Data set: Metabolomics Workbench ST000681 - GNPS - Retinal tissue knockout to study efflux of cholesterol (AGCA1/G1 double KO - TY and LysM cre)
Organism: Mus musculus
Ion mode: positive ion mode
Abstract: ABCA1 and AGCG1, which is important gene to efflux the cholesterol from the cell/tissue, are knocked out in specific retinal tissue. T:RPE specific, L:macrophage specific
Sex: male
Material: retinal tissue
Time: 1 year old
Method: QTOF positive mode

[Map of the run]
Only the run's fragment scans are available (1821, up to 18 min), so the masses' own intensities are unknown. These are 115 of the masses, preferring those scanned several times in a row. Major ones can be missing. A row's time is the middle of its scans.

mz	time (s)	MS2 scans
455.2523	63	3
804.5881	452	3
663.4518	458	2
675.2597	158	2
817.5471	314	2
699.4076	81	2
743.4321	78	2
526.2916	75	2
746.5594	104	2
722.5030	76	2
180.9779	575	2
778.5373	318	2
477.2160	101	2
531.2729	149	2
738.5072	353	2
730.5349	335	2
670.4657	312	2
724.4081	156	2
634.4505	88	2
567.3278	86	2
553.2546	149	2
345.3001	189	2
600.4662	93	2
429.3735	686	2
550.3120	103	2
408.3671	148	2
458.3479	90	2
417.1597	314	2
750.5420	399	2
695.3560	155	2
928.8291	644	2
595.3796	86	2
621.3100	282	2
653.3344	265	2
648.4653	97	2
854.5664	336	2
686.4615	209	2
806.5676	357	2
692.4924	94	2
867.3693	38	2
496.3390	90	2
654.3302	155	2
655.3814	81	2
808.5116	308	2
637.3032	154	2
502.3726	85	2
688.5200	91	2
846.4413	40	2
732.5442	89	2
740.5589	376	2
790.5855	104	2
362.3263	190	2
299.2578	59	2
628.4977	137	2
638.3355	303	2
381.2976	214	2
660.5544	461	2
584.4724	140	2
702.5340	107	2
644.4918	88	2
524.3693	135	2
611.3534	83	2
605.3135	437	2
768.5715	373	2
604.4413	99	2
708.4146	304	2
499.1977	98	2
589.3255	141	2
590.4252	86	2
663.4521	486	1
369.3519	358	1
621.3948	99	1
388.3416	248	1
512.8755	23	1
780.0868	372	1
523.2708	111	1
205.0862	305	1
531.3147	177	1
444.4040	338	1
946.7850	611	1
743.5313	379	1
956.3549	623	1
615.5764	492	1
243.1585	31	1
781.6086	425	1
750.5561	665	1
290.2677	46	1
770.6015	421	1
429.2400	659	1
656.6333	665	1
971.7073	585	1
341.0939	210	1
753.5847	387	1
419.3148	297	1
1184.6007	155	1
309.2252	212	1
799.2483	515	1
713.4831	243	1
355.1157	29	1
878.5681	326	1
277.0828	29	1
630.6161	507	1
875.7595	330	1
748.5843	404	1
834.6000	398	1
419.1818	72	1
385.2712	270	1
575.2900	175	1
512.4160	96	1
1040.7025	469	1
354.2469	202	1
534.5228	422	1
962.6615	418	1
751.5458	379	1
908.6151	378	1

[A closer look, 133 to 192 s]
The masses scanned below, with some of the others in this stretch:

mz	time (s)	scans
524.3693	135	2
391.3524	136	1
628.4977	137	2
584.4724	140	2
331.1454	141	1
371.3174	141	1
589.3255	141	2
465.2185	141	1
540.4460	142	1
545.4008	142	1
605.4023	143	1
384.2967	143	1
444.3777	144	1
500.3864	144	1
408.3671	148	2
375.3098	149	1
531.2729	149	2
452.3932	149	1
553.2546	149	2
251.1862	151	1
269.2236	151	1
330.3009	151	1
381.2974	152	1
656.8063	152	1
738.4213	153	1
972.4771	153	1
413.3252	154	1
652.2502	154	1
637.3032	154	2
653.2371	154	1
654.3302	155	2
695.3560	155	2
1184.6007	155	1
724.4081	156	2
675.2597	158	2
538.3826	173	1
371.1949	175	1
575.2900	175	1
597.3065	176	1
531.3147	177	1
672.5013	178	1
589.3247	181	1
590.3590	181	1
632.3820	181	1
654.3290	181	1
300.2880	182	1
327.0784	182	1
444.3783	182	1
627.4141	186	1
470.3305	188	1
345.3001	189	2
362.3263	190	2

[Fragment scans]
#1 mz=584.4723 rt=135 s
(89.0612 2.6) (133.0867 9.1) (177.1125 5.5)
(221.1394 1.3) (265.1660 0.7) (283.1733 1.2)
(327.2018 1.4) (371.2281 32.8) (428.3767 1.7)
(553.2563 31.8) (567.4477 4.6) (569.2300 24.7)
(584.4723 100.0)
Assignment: [M+NH4]+ of C30H62O9; a weak lead is CCCCCCCCCCCCCCOCCOCCOCCOCCOCCOCCOCCOCCO or something close to it.

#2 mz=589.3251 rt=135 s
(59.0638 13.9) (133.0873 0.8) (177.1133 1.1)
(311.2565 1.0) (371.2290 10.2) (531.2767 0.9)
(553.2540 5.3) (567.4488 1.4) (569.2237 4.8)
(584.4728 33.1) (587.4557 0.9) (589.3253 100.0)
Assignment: Ion formula probably C35H45N2O6+. This ion alone may not settle the call.

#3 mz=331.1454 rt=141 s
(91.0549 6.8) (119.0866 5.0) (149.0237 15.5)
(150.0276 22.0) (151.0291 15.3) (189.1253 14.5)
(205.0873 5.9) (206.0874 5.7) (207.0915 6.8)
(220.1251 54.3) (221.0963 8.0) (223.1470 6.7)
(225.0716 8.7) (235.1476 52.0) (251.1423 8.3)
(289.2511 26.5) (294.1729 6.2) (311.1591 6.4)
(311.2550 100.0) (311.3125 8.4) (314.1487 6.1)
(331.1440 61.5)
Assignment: Small ions: 119.0866 C9H11+, 91.0549 C7H7+. Formula: undetermined. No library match.

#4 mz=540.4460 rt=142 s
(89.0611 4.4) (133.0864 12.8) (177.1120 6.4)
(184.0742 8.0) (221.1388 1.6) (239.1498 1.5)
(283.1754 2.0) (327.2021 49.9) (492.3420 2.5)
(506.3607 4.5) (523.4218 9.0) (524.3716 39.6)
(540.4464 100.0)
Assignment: C28H62NO8+; most likely C28H58O8 as [M+NH4]+. No structure assigned.
Chance of each structure for C28H58O8 [M+NH4]+:
  CCCCCCCCCCCCCCOCCOCCOCCOCCOCCOCCOCCO, p=0.41
  CCCCCCCCCCCCC(C)OCCOCCOCCOCCOCCOCCOCCO (in silico), p=0.06
  something else, p=0.53
Peak formulas, by exact mass:
  540.4464: C28H62NO8+ precursor
  523.4218: C28H59O8+ (NH3 lost)
  327.2021: C14H31O8+

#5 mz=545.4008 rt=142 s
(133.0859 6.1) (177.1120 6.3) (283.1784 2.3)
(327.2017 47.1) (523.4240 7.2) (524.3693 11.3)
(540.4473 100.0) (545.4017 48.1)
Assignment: Appears at about the same time as scan 4, and the two masses fit one molecule, C28H58O8, as [M+NH4]+ there and [M+Na]+ here. The ion is then C28H58NaO8+.

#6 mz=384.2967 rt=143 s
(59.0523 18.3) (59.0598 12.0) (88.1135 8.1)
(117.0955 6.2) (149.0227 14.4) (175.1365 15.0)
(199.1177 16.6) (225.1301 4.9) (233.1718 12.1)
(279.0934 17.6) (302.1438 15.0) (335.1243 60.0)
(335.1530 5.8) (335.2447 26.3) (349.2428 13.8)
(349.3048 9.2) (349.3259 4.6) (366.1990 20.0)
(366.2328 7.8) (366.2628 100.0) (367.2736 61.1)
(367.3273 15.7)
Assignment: Losses from the precursor: NH3 to 367.2736. Small ions: 59.0598 C2H7N2+. Formula: undetermined. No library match.

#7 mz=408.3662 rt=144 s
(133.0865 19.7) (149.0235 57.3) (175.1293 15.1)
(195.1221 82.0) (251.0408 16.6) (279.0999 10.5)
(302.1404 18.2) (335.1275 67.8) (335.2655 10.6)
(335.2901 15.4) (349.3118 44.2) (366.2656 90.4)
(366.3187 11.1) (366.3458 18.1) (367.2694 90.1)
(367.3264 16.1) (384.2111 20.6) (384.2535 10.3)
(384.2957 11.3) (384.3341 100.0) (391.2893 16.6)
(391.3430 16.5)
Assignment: Ion formula probably C22H50NO5+. This scan alone may not settle the call. Some main peaks are unassigned, so the spectrum may be mixed.

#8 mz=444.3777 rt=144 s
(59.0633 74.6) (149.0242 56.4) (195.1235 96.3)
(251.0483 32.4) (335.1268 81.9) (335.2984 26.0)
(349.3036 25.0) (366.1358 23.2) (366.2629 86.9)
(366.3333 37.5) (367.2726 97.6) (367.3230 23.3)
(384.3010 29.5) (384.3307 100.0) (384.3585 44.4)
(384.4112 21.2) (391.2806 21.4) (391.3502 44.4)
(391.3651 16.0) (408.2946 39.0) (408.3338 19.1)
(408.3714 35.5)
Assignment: Losses from the precursor: C2H4O2 to 384.3585, C6H6 to 366.3333. Formula: undetermined. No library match.

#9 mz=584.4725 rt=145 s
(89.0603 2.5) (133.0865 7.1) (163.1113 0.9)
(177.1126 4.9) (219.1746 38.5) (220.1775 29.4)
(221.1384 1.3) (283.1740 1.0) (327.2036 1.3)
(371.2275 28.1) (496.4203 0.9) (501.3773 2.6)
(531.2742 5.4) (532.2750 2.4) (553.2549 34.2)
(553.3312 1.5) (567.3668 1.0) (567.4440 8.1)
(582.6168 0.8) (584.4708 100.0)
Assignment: C30H66NO9+; most likely C30H62O9 as [M+NH4]+. No structure assigned. This scan alone may not settle the call.
Chance of each structure for C30H62O9 [M+NH4]+:
  CCCCCCCCCCCCCCOCCOCCOCCOCCOCCOCCOCCOCCO, p=0.34
  CCCCCCCCCCCCC(C)OCCOCCOCCOCCOCCOCCOCCOCCO (in silico), p=0.04
  something else, p=0.62
Peak formulas, by exact mass:
  584.4708: C30H66NO9+ precursor
  371.2275: C16H35O9+
  219.1746: C15H23O+
  177.1126: C8H17O4+
  133.0865: C6H13O3+
  89.0603: C4H9O2+

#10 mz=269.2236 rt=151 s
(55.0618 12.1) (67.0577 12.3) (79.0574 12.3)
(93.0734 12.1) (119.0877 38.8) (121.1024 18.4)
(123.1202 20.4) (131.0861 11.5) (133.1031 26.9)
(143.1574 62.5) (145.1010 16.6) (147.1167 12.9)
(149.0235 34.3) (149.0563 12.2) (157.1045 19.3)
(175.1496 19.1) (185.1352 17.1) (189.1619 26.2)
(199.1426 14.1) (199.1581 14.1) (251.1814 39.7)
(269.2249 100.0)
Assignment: Small ions: 147.1167 C11H15+, 121.1024 C9H13+. Formula: undetermined. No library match.

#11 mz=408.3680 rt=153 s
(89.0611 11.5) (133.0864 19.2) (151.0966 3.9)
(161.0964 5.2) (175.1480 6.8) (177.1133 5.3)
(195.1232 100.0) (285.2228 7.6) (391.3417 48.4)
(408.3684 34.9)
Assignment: [M+NH4]+ of C22H46O5; a weak lead is 2-[2-[2-(2-tetradecoxyethoxy)ethoxy]ethoxy]ethanol, CCCCCCCCCCCCCCOCCOCCOCCOCCO or something close to it. Class: Organooxygen compounds.
Peak formulas, by exact mass:
  408.3684: C22H50NO5+ precursor
  391.3417: C22H47O5+ (NH3 lost)
  195.1232: C8H19O5+
  175.1480: C13H19+

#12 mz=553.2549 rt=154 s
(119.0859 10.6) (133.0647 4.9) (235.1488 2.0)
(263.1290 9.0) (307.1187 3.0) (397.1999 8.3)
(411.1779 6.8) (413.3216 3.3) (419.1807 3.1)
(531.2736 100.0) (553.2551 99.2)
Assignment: Ion formula probably C33H38NaO6+. This ion alone may not settle the call.

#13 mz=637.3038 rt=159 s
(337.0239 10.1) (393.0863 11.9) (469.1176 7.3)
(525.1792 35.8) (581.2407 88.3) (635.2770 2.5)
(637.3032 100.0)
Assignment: Ion formula probably C33H51O8P2+. This ion alone may not settle the call.

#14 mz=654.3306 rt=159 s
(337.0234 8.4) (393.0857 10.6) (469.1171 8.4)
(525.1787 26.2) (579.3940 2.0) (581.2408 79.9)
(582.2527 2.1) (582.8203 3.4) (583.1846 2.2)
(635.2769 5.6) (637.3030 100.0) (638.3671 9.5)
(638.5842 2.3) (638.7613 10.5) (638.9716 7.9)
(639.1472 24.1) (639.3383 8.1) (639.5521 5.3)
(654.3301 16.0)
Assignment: Ion formula probably C33H54NO8P2+. This spectrum alone may not be enough to confirm it.

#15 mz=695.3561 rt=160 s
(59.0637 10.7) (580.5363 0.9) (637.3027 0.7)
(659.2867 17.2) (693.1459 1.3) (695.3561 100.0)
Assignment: Ion formula probably C35H57N2O8P2+. This ion alone may not settle the call.

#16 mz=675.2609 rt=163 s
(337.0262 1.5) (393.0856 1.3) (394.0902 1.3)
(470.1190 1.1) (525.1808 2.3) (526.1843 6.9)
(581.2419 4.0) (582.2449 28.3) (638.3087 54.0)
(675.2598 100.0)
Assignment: Ion formula probably C33H50KO8P2+. This ion alone may not settle the call.

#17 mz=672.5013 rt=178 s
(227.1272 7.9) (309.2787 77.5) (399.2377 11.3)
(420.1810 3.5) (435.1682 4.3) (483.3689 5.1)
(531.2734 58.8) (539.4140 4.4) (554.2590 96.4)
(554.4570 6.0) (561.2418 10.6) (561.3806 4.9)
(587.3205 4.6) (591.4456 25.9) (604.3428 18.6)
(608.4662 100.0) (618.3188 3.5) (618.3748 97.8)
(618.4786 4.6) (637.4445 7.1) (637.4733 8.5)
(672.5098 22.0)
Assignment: The ion is C37H70NO9+. This scan alone may not settle the call. Some main peaks are unassigned, so the spectrum may be mixed.

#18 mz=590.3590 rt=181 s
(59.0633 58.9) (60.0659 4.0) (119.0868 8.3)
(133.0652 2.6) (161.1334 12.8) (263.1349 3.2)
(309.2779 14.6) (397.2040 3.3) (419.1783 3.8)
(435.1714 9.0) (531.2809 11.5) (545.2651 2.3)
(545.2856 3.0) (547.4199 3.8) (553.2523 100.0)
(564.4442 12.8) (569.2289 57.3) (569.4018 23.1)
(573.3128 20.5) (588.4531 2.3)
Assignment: Small ions: 161.1334 C12H17+, 119.0868 C9H11+. Formula: undetermined. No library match.

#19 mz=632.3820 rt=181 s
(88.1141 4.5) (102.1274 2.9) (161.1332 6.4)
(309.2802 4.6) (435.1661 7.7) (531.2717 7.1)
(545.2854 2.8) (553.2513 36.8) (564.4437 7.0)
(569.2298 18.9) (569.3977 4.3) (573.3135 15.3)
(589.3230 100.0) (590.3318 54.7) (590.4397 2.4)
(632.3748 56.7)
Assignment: Losses from the precursor: C3H9N to 573.3135. Small ions: 161.1332 C12H17+. Formula: undetermined. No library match.

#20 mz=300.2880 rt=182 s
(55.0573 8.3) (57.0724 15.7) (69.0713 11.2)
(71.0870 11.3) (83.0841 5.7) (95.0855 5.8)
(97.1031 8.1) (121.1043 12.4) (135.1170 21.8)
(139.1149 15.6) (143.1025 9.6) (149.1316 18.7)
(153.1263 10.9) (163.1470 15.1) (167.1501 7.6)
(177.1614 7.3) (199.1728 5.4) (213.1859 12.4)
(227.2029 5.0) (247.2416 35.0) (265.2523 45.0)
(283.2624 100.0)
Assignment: Ion formula probably C18H38NO2+. This spectrum alone may not be enough to confirm it.
Peak formulas, by exact mass:
  283.2624: C18H35O2+ (NH3 lost)
  265.2523: C18H33O+ (H2O + NH3 lost)
  247.2416: C18H31+ (2 H2O + NH3 lost)
  213.1859: C13H25O2+ (C5H13N lost)
  135.1170: C10H15+
  95.0855: C7H11+

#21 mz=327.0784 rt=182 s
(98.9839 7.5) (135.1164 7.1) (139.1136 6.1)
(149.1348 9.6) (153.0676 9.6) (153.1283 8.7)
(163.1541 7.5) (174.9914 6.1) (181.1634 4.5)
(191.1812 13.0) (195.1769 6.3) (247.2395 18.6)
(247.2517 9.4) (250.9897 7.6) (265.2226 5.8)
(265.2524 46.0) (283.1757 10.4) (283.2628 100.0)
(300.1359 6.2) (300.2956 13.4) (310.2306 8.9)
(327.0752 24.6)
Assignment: Formula: undetermined. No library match.

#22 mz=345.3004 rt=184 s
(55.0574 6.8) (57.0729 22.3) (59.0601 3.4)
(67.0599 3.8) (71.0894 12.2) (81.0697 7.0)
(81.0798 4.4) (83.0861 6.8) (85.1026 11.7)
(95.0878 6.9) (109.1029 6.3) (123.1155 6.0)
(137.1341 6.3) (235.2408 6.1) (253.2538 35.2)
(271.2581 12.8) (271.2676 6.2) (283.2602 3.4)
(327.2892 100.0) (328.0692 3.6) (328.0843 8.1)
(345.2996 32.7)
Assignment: Tentatively the lipid MG 17:0 (C20H40O4, [M+H]+). This scan alone may not settle the call.
Peak formulas, by exact mass:
  345.2996: C20H41O4+ precursor
  327.2892: C20H39O3+ (H2O lost)
  253.2538: C17H33O+ (C3H8O3 lost)
  83.0861: C6H11+
  81.0697: C6H9+

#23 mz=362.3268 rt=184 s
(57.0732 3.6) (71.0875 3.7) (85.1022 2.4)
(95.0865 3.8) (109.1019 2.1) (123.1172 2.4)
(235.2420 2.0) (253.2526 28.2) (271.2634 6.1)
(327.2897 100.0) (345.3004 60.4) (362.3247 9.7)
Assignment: Comes out with scan 22, and the two masses fit one molecule, C20H40O4, as [M+H]+ there and [M+NH4]+ here. Likely the lipid MG 17:0 (C20H40O4, [M+NH4]+).
Peak formulas, by exact mass:
  362.3247: C20H44NO4+ precursor
  345.3004: C20H41O4+ (NH3 lost)
  327.2897: C20H39O3+ (H2O + NH3 lost)
  271.2634: C17H35O2+ (C3H9NO2 lost)
  253.2526: C17H33O+

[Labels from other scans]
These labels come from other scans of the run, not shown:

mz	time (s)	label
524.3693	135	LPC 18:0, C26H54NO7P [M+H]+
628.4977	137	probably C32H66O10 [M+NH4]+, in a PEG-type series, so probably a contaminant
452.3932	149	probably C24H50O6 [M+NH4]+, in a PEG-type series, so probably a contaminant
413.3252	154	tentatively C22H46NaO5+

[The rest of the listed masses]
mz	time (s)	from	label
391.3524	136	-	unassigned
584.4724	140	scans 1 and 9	tentatively CCCCCCCCCCCCCCOCCOCCOCCOCCOCCOCCOCCOCCO or an isomer, C30H62O9 [M+NH4]+, usually a lab contaminant
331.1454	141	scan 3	unassigned
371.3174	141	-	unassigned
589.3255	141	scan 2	tentatively C35H45N2O6+
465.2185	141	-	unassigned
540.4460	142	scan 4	probably C28H58O8 [M+NH4]+, in a PEG-type series, so probably a contaminant
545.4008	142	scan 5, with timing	probably [M+Na]+ of the molecule that gives 540.4460 (C28H58O8), in a PEG-type series, so probably a contaminant
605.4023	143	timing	probably [M+K]+ of the molecule that gives 584.4724 (tentatively CCCCCCCCCCCCCCOCCOCCOCCOCCOCCOCCOCCOCCO or an isomer), usually a lab contaminant
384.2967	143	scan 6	unassigned
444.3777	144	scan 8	unassigned
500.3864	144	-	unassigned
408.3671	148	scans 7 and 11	tentatively 2-[2-[2-(2-tetradecoxyethoxy)ethoxy]ethoxy]ethanol or an isomer, C22H46O5 [M+NH4]+, usually a lab contaminant
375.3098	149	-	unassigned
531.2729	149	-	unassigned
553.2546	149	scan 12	tentatively C33H38NaO6+
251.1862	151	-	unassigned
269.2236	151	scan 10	unassigned
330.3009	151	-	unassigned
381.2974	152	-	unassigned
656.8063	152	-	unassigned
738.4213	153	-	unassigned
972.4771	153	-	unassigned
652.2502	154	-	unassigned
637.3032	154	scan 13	tentatively C33H51O8P2+
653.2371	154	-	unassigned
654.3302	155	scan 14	tentatively C33H54NO8P2+
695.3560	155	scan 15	tentatively C35H57N2O8P2+
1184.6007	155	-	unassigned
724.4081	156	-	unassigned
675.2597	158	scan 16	tentatively C33H50KO8P2+
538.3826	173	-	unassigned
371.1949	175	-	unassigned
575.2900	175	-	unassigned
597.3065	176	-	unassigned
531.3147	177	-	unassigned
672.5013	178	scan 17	probably C37H70NO9+ (the spectrum may be mixed)
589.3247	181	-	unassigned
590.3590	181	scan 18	unassigned
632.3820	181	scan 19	unassigned
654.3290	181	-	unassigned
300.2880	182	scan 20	tentatively C18H38NO2+
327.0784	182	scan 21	unassigned
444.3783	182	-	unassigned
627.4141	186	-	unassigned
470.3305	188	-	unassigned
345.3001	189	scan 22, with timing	probably [M+H]+ of the molecule that gives 362.3263 (likely MG 17:0)
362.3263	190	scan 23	likely MG 17:0, C20H40O4 [M+NH4]+

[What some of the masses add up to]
- At 140 s, 2 masses probably come from one molecule, tentatively CCCCCCCCCCCCCCOCCOCCOCCOCCOCCOCCOCCOCCO or an isomer (C30H62O9), usually a lab contaminant: 584.4724 [M+NH4]+ and 605.4023 [M+K]+.
- At 142 s, 2 masses probably come from one molecule, C28H58O8, in a PEG-type series, so probably a contaminant: 540.4460 [M+NH4]+ and 545.4008 [M+Na]+.
- At 190 s, 2 masses probably come from one molecule, likely MG 17:0 (C20H40O4): 362.3263 [M+NH4]+ and 345.3001 [M+H]+.